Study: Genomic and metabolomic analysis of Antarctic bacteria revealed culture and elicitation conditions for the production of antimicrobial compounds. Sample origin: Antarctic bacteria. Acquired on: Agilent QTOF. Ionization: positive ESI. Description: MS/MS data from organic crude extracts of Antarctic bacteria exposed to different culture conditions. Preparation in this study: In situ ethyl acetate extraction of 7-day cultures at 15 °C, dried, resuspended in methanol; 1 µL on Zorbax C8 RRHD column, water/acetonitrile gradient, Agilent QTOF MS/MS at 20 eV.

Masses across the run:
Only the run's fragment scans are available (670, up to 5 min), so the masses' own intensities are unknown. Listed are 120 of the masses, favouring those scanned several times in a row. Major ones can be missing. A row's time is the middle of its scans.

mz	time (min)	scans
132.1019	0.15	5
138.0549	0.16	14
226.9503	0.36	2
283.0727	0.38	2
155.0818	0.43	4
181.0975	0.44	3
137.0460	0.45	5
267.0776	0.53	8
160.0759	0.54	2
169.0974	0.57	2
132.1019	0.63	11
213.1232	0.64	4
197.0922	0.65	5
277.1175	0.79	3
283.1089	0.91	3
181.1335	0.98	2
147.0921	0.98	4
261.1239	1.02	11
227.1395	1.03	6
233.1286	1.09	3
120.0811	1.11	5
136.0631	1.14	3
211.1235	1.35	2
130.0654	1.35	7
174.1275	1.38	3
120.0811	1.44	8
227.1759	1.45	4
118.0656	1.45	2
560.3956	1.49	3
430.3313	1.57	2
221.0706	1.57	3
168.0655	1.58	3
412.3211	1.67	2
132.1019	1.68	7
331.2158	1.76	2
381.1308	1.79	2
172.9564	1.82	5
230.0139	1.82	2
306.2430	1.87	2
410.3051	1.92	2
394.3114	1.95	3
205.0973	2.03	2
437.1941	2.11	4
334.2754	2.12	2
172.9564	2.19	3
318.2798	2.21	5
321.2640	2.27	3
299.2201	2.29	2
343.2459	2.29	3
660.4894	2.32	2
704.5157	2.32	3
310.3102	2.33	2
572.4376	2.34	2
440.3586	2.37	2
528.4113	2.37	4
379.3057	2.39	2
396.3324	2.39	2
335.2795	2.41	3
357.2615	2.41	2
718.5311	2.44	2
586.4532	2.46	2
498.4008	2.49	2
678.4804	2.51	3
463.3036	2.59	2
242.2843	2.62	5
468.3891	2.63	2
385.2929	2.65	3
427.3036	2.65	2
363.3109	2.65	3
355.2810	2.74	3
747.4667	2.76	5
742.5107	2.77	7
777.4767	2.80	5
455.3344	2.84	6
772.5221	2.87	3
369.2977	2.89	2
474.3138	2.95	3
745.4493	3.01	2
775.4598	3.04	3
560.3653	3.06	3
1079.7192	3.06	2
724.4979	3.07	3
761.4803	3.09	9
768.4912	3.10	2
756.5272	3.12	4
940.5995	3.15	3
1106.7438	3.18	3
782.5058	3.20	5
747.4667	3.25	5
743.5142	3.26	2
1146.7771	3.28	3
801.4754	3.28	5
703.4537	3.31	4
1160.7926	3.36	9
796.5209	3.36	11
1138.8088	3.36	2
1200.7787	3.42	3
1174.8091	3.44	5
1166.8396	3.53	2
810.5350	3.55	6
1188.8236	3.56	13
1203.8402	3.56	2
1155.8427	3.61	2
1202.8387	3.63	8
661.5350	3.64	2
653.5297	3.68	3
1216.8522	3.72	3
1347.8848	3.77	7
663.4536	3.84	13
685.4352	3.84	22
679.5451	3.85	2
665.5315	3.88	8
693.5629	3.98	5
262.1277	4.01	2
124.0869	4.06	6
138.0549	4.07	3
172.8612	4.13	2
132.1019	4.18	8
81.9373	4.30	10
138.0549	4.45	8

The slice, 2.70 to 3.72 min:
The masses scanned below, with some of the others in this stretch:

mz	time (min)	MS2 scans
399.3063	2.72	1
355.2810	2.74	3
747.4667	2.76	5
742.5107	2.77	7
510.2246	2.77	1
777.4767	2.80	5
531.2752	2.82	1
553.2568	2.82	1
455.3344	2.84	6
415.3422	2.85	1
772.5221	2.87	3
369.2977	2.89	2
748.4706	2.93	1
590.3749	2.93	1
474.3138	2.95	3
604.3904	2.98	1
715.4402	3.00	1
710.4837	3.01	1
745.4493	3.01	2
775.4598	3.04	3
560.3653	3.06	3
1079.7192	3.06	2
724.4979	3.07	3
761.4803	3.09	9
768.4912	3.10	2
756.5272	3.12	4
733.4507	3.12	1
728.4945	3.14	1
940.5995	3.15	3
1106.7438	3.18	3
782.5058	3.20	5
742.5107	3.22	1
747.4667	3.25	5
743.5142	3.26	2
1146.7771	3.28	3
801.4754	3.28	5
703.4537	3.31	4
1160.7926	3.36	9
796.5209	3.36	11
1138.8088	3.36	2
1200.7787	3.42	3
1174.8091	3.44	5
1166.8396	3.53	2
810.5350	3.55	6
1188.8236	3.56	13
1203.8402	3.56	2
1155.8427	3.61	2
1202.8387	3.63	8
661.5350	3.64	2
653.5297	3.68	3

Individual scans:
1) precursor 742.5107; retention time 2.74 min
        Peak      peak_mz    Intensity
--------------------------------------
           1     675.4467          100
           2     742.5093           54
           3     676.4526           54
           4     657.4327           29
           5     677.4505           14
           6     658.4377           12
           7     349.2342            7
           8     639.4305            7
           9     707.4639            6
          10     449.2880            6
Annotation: Tentatively Nigericin, COC1CC(CC2CCC(C)C(C(C)C(=O)O)O2)OC2(OC(C)(C3CCC(C)(C4OC(C5OC(O)(CO)C(C)CC5C)CC4C)O3)CC2C)C1C (C40H68O11, [M+NH4]+).
Annotated peaks:
- 349.2342: C21H33O4+
- 449.2880: C26H41O6+
- 657.4327: C39H61O8+
- 675.4467: C39H63O9+
- 707.4639: C40H67O10+ (loss of H2O + NH3)
- 742.5093: C40H72NO11+ precursor
Possible structures for C40H68O11 [M+NH4]+ (probability):
- Nigericin, COC1CC(CC2CCC(C)C(C(C)C(=O)O)O2)OC2(OC(C)(C3CCC(C)(C4OC(C5OC(O)(CO)C(C)CC5C)CC4C)O3)CC2C)C1C (0.54)
- Abierixin, COC1CC(CC(O)CCC(C)C=C(C)C(=O)O)OC2(OC(C)(C3CCC(C)(C4OC(C5OC(O)(CO)C(C)CC5C)CC4C)O3)CC2C)C1C (0.18)
- not listed (0.28)

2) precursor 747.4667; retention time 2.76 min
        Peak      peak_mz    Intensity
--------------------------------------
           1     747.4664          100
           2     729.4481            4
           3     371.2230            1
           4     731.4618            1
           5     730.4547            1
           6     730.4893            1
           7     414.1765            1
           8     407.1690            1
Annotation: Comes out with scan 1, and together they fit one molecule, C40H68O11, as [M+NH4]+ there and [M+Na]+ here. Tentatively Nigericin, COC1CC(CC2CCC(C)C(C(C)C(=O)O)O2)OC2(OC(C)(C3CCC(C)(C4OC(C5OC(O)(CO)C(C)CC5C)CC4C)O3)CC2C)C1C (C40H68O11, [M+Na]+).
Annotated peaks:
- 729.4481: C40H66NaO10+ (loss of H2O)
- 747.4664: C40H68NaO11+ precursor
Possible structures for C40H68O11 [M+Na]+ (probability):
- Nigericin, COC1CC(CC2CCC(C)C(C(C)C(=O)O)O2)OC2(OC(C)(C3CCC(C)(C4OC(C5OC(O)(CO)C(C)CC5C)CC4C)O3)CC2C)C1C (0.68)
- CC1CC(C)C(O)(CO)OC1C1CC(C)C(C2(C)CCC(C3(C)CC(C)C4(OC(CC5CCC(C)C(C(C)C(=O)O)O5)CC(CO)C4C)O3)O2)O1 (0.03)
- not listed (0.29)

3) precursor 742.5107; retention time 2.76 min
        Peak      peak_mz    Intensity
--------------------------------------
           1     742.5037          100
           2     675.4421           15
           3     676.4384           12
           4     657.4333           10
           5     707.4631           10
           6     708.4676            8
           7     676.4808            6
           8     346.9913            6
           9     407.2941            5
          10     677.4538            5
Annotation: Tentative composition C40H72NO11+. This scan alone may not settle the call.
Annotated peaks:
- 407.2941: C28H39O2+
- 657.4333: C39H61O8+
- 675.4421: C39H63O9+
- 676.4384: C38H62NO9+
- 676.4808: C39H66NO8+
- 677.4538: C39H65O9+
- 708.4676: C39H66NO10+
- 742.5037: C40H72NO11+ precursor

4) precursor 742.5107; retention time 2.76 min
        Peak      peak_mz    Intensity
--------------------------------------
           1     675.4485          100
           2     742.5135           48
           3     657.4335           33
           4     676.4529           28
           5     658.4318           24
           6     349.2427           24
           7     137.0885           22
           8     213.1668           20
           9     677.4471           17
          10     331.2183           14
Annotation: Tentative composition C40H72NO11+.
Annotated peaks:
- 657.4335: C39H61O8+
- 658.4318: C38H60NO8+
- 675.4485: C39H63O9+
- 742.5135: C40H72NO11+ precursor

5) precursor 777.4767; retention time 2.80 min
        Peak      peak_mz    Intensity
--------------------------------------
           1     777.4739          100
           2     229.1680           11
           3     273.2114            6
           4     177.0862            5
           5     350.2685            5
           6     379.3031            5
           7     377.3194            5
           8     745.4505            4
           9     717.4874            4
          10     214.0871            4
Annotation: Losses from the precursor: CH4O to 745.4505.

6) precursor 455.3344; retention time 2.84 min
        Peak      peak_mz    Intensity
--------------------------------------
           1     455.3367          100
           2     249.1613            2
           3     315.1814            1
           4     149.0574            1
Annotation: Tentative composition C24H48NaO6+. This scan alone may not settle the call.

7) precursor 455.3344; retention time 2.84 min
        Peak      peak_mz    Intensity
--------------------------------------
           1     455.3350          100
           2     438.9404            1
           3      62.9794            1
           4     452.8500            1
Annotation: Tentative composition C24H48NaO6+. This scan alone may not settle the call.

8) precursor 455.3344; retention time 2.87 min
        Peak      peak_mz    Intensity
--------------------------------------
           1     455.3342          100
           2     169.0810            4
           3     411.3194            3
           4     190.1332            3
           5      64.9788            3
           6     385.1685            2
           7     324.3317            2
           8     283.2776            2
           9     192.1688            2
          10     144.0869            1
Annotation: Tentative composition C24H48NaO6+. This scan alone may not settle the call.

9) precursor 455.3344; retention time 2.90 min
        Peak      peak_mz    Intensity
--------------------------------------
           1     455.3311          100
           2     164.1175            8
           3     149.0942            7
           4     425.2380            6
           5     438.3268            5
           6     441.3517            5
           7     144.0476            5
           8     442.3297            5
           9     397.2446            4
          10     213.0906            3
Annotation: Tentative composition C24H48NaO6+. This scan alone may not settle the call.

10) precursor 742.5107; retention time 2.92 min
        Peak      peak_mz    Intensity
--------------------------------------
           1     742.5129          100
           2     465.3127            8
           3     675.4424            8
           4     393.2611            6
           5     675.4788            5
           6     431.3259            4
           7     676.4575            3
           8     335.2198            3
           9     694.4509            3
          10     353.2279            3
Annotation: Tentative composition C40H72NO11+. This scan alone may not settle the call.
Annotated peaks:
- 335.2198: C20H31O4+
- 393.2611: C23H37O5+
- 675.4424: C39H63O9+
- 676.4575: C35H66NO11+ (loss of C5H6)
- 694.4509: C38H64NO10+
- 742.5129: C40H72NO11+ precursor

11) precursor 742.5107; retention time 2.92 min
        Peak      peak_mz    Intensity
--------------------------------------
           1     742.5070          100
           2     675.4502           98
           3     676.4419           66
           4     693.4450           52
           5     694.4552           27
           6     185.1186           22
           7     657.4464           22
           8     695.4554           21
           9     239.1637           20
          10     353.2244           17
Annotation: Tentative composition C40H72NO11+. This scan alone may not settle the call.
Annotated peaks:
- 239.1637: C14H23O3+
- 353.2244: C27H29+
- 675.4502: C39H63O9+
- 676.4419: C38H62NO9+
- 694.4552: C38H64NO10+
- 742.5070: C40H72NO11+ precursor

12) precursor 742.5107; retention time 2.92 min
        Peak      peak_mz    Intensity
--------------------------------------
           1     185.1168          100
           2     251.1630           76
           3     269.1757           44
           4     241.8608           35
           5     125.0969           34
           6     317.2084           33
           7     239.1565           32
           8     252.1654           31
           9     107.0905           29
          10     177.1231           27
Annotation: Tentative composition C40H72NO11+. This scan alone may not settle the call.
Annotated peaks:
- 125.0969: C8H13O+
- 185.1168: C10H17O3+
- 251.1630: C15H23O3+
- 269.1757: C15H25O4+
- 317.2084: C20H29O3+

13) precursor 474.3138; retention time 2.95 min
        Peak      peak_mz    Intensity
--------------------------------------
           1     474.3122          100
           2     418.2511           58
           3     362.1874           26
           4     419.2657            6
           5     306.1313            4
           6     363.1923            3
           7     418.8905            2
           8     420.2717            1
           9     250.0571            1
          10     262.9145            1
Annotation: Tentative composition C28H45NO3P+.
Annotated peaks:
- 362.1874: C20H29NO3P+ (loss of C8H16)
- 418.2511: C24H37NO3P+ (loss of C4H8)
- 419.2657: C25H40O3P+ (loss of C3H5N)
- 474.3122: C28H45NO3P+ precursor
Possible structures for C28H44NO3P [M+H]+ (probability):
- CC(C)(C)c1ccc(OP(N)(=O)Oc2ccc(C(C)(C)C)cc2C(C)(C)C)c(C(C)(C)C)c1 (in silico) (0.13)
- not listed (0.87)

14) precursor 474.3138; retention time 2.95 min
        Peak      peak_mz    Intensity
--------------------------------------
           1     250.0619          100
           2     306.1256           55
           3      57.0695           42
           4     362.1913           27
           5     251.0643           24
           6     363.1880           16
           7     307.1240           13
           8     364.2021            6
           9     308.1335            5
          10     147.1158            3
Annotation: Likely formula C28H44NO3P ([M+H]+, ion C28H45NO3P+).
Annotated peaks:
- 57.0695: C4H9+
- 306.1256: C16H21NO3P+ (loss of C12H24)
- 364.2021: C20H31NO3P+ (loss of C8H14)
Possible structures for C28H44NO3P [M+H]+ (probability):
- CC(C)(C)c1ccc(OP(N)(=O)Oc2ccc(C(C)(C)C)cc2C(C)(C)C)c(C(C)(C)C)c1 (in silico) (0.18)
- not listed (0.82)

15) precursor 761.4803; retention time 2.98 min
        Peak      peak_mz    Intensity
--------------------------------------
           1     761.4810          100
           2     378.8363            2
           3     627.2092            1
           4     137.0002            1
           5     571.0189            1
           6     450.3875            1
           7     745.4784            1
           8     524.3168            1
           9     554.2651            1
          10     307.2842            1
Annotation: Composition C41H70NaO11+; not identified further. Another ion of the same compound would help confirm this.

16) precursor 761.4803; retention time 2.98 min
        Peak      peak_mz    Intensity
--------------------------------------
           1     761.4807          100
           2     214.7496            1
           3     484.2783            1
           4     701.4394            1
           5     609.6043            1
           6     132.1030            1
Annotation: Composition C41H70NaO11+; not identified further. Another ion of the same compound would help confirm this.

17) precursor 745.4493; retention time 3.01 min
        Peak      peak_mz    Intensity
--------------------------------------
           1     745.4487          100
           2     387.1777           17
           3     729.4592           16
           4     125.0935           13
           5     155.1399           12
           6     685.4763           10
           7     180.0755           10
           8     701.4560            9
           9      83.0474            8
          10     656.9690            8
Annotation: Losses from the precursor: CO2 to 701.4560.

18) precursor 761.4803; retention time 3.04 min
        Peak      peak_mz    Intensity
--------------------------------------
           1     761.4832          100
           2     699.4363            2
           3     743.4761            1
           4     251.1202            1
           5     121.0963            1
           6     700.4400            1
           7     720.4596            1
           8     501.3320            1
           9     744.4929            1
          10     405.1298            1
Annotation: Composition C41H70NaO11+; not identified further. Another ion of the same compound would help confirm this.

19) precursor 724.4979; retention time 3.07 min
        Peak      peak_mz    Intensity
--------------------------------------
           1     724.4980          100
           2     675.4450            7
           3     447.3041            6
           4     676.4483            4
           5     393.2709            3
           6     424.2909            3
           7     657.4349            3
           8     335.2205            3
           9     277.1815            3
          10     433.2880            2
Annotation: Tentative composition C40H70NO10+. Another ion of the same compound would help confirm this.
Annotated peaks:
- 335.2205: C20H31O4+
- 424.2909: C20H42NO8+
- 657.4349: C39H61O8+
- 675.4450: C39H63O9+
- 724.4980: C40H70NO10+ precursor

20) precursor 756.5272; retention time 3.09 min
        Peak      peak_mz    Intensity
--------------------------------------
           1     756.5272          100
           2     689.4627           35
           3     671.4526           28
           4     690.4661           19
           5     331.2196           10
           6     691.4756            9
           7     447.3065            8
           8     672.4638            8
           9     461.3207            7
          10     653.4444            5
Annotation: Composition C41H74NO11+; not identified further.
Annotated peaks:
- 447.3065: C27H43O5+
- 461.3207: C28H45O5+
- 653.4444: C40H61O7+
- 671.4526: C40H63O8+
- 672.4638: C36H66NO10+ (loss of C5H8O)
- 689.4627: C40H65O9+
- 691.4756: C40H67O9+
- 756.5272: C41H74NO11+ precursor

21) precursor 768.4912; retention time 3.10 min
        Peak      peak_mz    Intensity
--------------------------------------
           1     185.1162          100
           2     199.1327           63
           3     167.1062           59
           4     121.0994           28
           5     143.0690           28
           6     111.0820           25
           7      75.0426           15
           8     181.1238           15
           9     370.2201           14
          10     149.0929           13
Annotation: [M+NH4]+ of C41H66O12. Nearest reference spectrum Monactin, CCC1CC2CCC(O2)C(C)C(=O)OC(C)CC2CCC(O2)C(C)C(=O)OC(C)CC2CCC(O2)C(C)C(=O)OC(C)CC2CCC(O2)C(C)C(=O)O1; the fit is partial, so an isomer is as likely.
Annotated peaks:
- 121.0994: C9H13+
- 143.0690: C7H11O3+
- 167.1062: C10H15O2+
- 185.1162: C10H17O3+
- 199.1327: C11H19O3+

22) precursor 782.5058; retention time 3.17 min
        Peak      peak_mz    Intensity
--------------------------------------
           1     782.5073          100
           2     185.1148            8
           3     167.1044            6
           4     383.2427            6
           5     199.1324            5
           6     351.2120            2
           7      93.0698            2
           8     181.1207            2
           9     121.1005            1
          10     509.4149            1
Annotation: Formula C42H68O12, ion [M+NH4]+. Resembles Dinactin (CCC1CC2CCC(O2)C(C)C(=O)OC(C)CC2CCC(O2)C(C)C(=O)OC(CC)CC2CCC(O2)C(C)C(=O)OC(C)CC2CCC(O2)C(C)C(=O)O1) but not peak for peak; possibly an isomer. Belongs to Phenylpropanoids and polyketides / Macrolides and analogues.
Annotated peaks:
- 93.0698: C7H9+
- 121.1005: C9H13+
- 167.1044: C10H15O2+
- 181.1207: C11H17O2+
- 185.1148: C10H17O3+
- 199.1324: C11H19O3+
- 383.2427: C21H35O6+
- 782.5073: C42H72NO12+ precursor

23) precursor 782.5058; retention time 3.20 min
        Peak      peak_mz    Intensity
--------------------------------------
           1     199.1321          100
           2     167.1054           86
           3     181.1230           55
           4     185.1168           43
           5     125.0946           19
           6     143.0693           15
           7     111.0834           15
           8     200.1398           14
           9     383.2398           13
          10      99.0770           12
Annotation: Tentative: Dinactin (C42H68O12, [M+NH4]+), CCC1CC2CCC(O2)C(C)C(=O)OC(C)CC2CCC(O2)C(C)C(=O)OC(CC)CC2CCC(O2)C(C)C(=O)OC(C)CC2CCC(O2)C(C)C(=O)O1, or a close isomer.
Annotated peaks:
- 125.0946: C8H13O+
- 143.0693: C7H11O3+
- 167.1054: C10H15O2+
- 181.1230: C11H17O2+
- 185.1168: C10H17O3+
- 199.1321: C11H19O3+
- 383.2398: C21H35O6+

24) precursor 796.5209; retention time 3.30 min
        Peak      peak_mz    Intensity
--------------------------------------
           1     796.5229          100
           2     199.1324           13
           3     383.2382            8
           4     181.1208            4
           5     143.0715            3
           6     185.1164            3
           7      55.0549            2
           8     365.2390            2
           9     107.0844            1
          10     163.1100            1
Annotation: Composition C43H74NO12+; not identified further. Likely class: Macrolides and analogues.
Annotated peaks:
- 55.0549: C4H7+
- 107.0844: C8H11+
- 163.1100: C11H15O+
- 181.1208: C11H17O2+
- 185.1164: C10H17O3+
- 199.1324: C11H19O3+
- 796.5229: C43H74NO12+ precursor

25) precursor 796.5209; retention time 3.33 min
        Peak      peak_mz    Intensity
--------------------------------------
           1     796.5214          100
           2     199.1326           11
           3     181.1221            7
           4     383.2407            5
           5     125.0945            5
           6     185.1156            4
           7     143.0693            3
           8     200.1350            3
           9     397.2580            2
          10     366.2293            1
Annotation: C43H70O12, [M+NH4]+: Trinactin or an isomer (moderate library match). C12CCC(O1)C(C)C(=O)OC(C)CC1CCC(O1)C(C)C(=O)OC(CC)CC1CCC(O1)C(C)C(=O)OC(CC)CC1CCC(O1)C(C)C(=O)OC(CC)C2. (Phenylpropanoids and polyketides > Macrolides and analogues).
Annotated peaks:
- 125.0945: C8H13O+
- 143.0693: C7H11O3+
- 181.1221: C11H17O2+
- 185.1156: C10H17O3+
- 199.1326: C11H19O3+
- 383.2407: C21H35O6+
- 397.2580: C22H37O6+
- 796.5214: C43H74NO12+ precursor

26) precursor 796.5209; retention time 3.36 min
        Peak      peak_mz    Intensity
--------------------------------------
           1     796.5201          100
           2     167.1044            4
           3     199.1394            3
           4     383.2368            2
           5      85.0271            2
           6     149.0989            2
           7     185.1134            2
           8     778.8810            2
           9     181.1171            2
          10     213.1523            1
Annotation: Composition C43H74NO12+; not identified further. This scan alone may not settle the call.

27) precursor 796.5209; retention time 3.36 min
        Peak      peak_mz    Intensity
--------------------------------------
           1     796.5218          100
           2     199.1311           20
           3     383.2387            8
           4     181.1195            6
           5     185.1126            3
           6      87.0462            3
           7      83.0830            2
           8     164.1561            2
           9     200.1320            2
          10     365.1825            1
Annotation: Likely formula C43H70O12 ([M+NH4]+, ion C43H74NO12+). This scan alone may not settle the call.
Annotated peaks:
- 199.1311: C11H19O3+
- 796.5218: C43H74NO12+ precursor
Possible structures for C43H70O12 [M+NH4]+ (probability):
- Trinactin, CCC1CC2CCC(O2)C(C)C(=O)OC(CC)CC2CCC(O2)C(C)C(=O)OC(CC)CC2CCC(O2)C(C)C(=O)OC(C)CC2CCC(O2)C(C)C(=O)O1 (0.29)
- CCC1CC2CCC(O2)C(C)C(=O)OC(C)CC2CCC(O2)C(C)C(=O)OC(C(C)C)CC2CCC(O2)C(C)C(=O)OC(C)CC2CCC(O2)C(C)C(=O)O1 (0.28)
- not listed (0.43)

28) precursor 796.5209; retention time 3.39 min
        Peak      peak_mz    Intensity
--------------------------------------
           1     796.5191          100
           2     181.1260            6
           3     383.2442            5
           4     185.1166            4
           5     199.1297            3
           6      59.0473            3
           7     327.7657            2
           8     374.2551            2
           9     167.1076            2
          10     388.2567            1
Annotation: Composition C43H74NO12+; not identified further.
Annotated peaks:
- 167.1076: C10H15O2+
- 185.1166: C10H17O3+
- 374.2551: C19H36NO6+
- 796.5191: C43H74NO12+ precursor

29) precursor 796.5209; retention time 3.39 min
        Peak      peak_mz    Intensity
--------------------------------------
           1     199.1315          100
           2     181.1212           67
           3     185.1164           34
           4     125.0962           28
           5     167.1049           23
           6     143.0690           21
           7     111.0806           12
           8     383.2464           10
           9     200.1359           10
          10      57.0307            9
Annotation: C43H70O12, [M+NH4]+: Trinactin or an isomer (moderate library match). CCC1CC2CCC(O2)C(C)C(=O)OC(CC)CC2CCC(O2)C(C)C(=O)OC(CC)CC2CCC(O2)C(C)C(=O)OC(C)CC2CCC(O2)C(C)C(=O)O1.
Annotated peaks:
- 111.0806: C7H11O+
- 125.0962: C8H13O+
- 143.0690: C7H11O3+
- 167.1049: C10H15O2+
- 181.1212: C11H17O2+
- 185.1164: C10H17O3+
- 199.1315: C11H19O3+

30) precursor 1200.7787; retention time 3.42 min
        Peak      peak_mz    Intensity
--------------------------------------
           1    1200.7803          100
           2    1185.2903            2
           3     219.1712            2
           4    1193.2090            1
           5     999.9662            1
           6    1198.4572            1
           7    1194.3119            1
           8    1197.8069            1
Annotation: Tentative composition C73H108NaO12+. What was isolated is the M+1 isotope of that ion.

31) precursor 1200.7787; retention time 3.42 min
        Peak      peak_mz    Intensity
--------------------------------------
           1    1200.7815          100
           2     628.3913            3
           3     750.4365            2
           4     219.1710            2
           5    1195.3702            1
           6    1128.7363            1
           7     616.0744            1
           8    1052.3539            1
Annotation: Tentative composition C73H108NaO12+. What was isolated is the M+1 isotope of that ion.

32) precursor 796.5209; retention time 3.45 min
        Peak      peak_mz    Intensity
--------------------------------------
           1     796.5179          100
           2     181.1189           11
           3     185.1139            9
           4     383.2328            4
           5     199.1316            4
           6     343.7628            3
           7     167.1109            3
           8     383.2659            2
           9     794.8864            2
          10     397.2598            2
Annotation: Composition C43H74NO12+; not identified further.

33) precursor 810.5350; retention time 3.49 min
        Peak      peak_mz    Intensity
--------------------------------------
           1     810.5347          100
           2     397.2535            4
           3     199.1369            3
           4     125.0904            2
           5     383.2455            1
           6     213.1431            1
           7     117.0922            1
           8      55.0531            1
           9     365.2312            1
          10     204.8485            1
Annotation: Tentative composition C44H76NO12+.
Annotated peaks:
- 55.0531: C4H7+
- 117.0922: C6H13O2+
- 365.2312: C21H33O5+
- 810.5347: C44H76NO12+ precursor

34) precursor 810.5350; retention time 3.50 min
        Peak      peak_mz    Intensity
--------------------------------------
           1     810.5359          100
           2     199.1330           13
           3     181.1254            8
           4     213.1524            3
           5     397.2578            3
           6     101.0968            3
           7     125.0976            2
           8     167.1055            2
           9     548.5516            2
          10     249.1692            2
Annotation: Composition C44H76NO12+; not identified further.
Annotated peaks:
- 101.0968: C6H13O+
- 167.1055: C10H15O2+
- 199.1330: C11H19O3+
- 249.1692: C12H25O5+
- 397.2578: C22H37O6+
- 810.5359: C44H76NO12+ precursor

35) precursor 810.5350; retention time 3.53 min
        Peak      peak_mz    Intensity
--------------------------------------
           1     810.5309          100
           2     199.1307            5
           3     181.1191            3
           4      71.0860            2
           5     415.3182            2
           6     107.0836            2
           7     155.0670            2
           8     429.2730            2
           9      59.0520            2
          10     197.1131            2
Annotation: Tentative composition C44H76NO12+.
Annotated peaks:
- 71.0860: C5H11+
- 107.0836: C8H11+
- 199.1307: C11H19O3+
- 415.3182: C27H43O3+
- 429.2730: C30H37O2+
- 810.5309: C44H76NO12+ precursor
Possible structures for C44H72O12 [M+NH4]+ (probability):
- Tetranactin, CCC1CC2CCC(O2)C(C)C(=O)OC(CC)CC2CCC(O2)C(C)C(=O)OC(CC)CC2CCC(O2)C(C)C(=O)OC(CC)CC2CCC(O2)C(C)C(=O)O1 (0.44)
- not listed (0.56)

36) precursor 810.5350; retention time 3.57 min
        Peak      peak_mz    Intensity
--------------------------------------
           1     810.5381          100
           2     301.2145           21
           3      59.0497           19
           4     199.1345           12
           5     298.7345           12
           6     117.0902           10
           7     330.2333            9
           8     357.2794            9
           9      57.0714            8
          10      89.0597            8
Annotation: Composition C44H76NO12+; not identified further. This scan alone may not settle the call.
Annotated peaks:
- 59.0497: C3H7O+
- 117.0902: C6H13O2+
- 301.2145: C20H29O2+
- 357.2794: C24H37O2+
- 810.5381: C44H76NO12+ precursor

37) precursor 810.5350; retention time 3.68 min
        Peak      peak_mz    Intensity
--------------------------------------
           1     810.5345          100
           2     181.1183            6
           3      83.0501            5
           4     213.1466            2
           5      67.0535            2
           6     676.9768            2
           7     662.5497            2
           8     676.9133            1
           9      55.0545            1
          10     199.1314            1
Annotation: Likely formula C44H72O12 ([M+NH4]+, ion C44H76NO12+).
Annotated peaks:
- 55.0545: C4H7+
- 67.0535: C5H7+
- 83.0501: C5H7O+
- 199.1314: C11H19O3+
- 213.1466: C12H21O3+
- 810.5345: C44H76NO12+ precursor

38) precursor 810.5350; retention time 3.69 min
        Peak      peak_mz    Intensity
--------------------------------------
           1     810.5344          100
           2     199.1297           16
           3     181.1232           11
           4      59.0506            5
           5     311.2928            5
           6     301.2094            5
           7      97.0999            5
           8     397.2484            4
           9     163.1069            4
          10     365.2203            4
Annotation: Tentative composition C44H76NO12+.

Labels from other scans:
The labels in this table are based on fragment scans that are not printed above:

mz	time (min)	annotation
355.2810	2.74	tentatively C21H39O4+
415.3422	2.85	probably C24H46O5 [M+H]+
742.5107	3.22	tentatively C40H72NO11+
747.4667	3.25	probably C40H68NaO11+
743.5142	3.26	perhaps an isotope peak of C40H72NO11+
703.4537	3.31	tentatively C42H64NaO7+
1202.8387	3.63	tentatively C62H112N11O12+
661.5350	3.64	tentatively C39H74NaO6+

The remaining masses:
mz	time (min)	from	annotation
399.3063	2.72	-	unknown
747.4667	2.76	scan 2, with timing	probably [M+Na]+ of the molecule that gives 742.5107 (tentatively Nigericin)
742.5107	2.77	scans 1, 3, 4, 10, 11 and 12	tentatively Nigericin, C40H68O11 [M+NH4]+
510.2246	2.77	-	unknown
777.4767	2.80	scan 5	unknown
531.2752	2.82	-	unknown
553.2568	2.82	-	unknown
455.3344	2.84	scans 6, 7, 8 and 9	tentatively C24H48NaO6+
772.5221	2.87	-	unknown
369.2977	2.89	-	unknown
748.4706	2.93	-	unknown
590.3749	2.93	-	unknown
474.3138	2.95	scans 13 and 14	probably C28H44NO3P [M+H]+
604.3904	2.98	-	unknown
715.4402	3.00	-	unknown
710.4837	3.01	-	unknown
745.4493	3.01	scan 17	unknown
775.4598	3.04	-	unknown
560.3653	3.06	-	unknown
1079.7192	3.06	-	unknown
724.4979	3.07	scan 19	tentatively C40H70NO10+
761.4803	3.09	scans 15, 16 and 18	probably C41H70NaO11+
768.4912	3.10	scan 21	tentatively Monactin or an isomer, C41H66O12 [M+NH4]+
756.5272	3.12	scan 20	C41H74NO11+
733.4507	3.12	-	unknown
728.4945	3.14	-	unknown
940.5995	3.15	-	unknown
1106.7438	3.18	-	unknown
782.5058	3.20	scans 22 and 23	tentatively Dinactin or an isomer, C42H68O12 [M+NH4]+
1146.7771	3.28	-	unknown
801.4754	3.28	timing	probably [M+Na]+ of the molecule that gives 796.5209 (tentatively Trinactin or an isomer)
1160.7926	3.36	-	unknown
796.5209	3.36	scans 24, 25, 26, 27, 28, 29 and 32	tentatively Trinactin or an isomer, C43H70O12 [M+NH4]+
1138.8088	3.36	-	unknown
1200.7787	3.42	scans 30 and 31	perhaps an isotope peak of C73H108NaO12+
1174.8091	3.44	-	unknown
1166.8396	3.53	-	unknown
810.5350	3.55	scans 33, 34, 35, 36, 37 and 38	probably C44H72O12 [M+NH4]+
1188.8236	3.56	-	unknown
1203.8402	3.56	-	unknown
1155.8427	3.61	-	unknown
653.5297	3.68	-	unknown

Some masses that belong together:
- At 2.77 min, 2 masses probably come from one molecule, tentatively Nigericin (C40H68O11): 742.5107 [M+NH4]+ and 747.4667 [M+Na]+.
- At 3.36 min, 2 masses probably come from one molecule, tentatively Trinactin or an isomer (C43H70O12): 796.5209 [M+NH4]+ and 801.4754 [M+Na]+.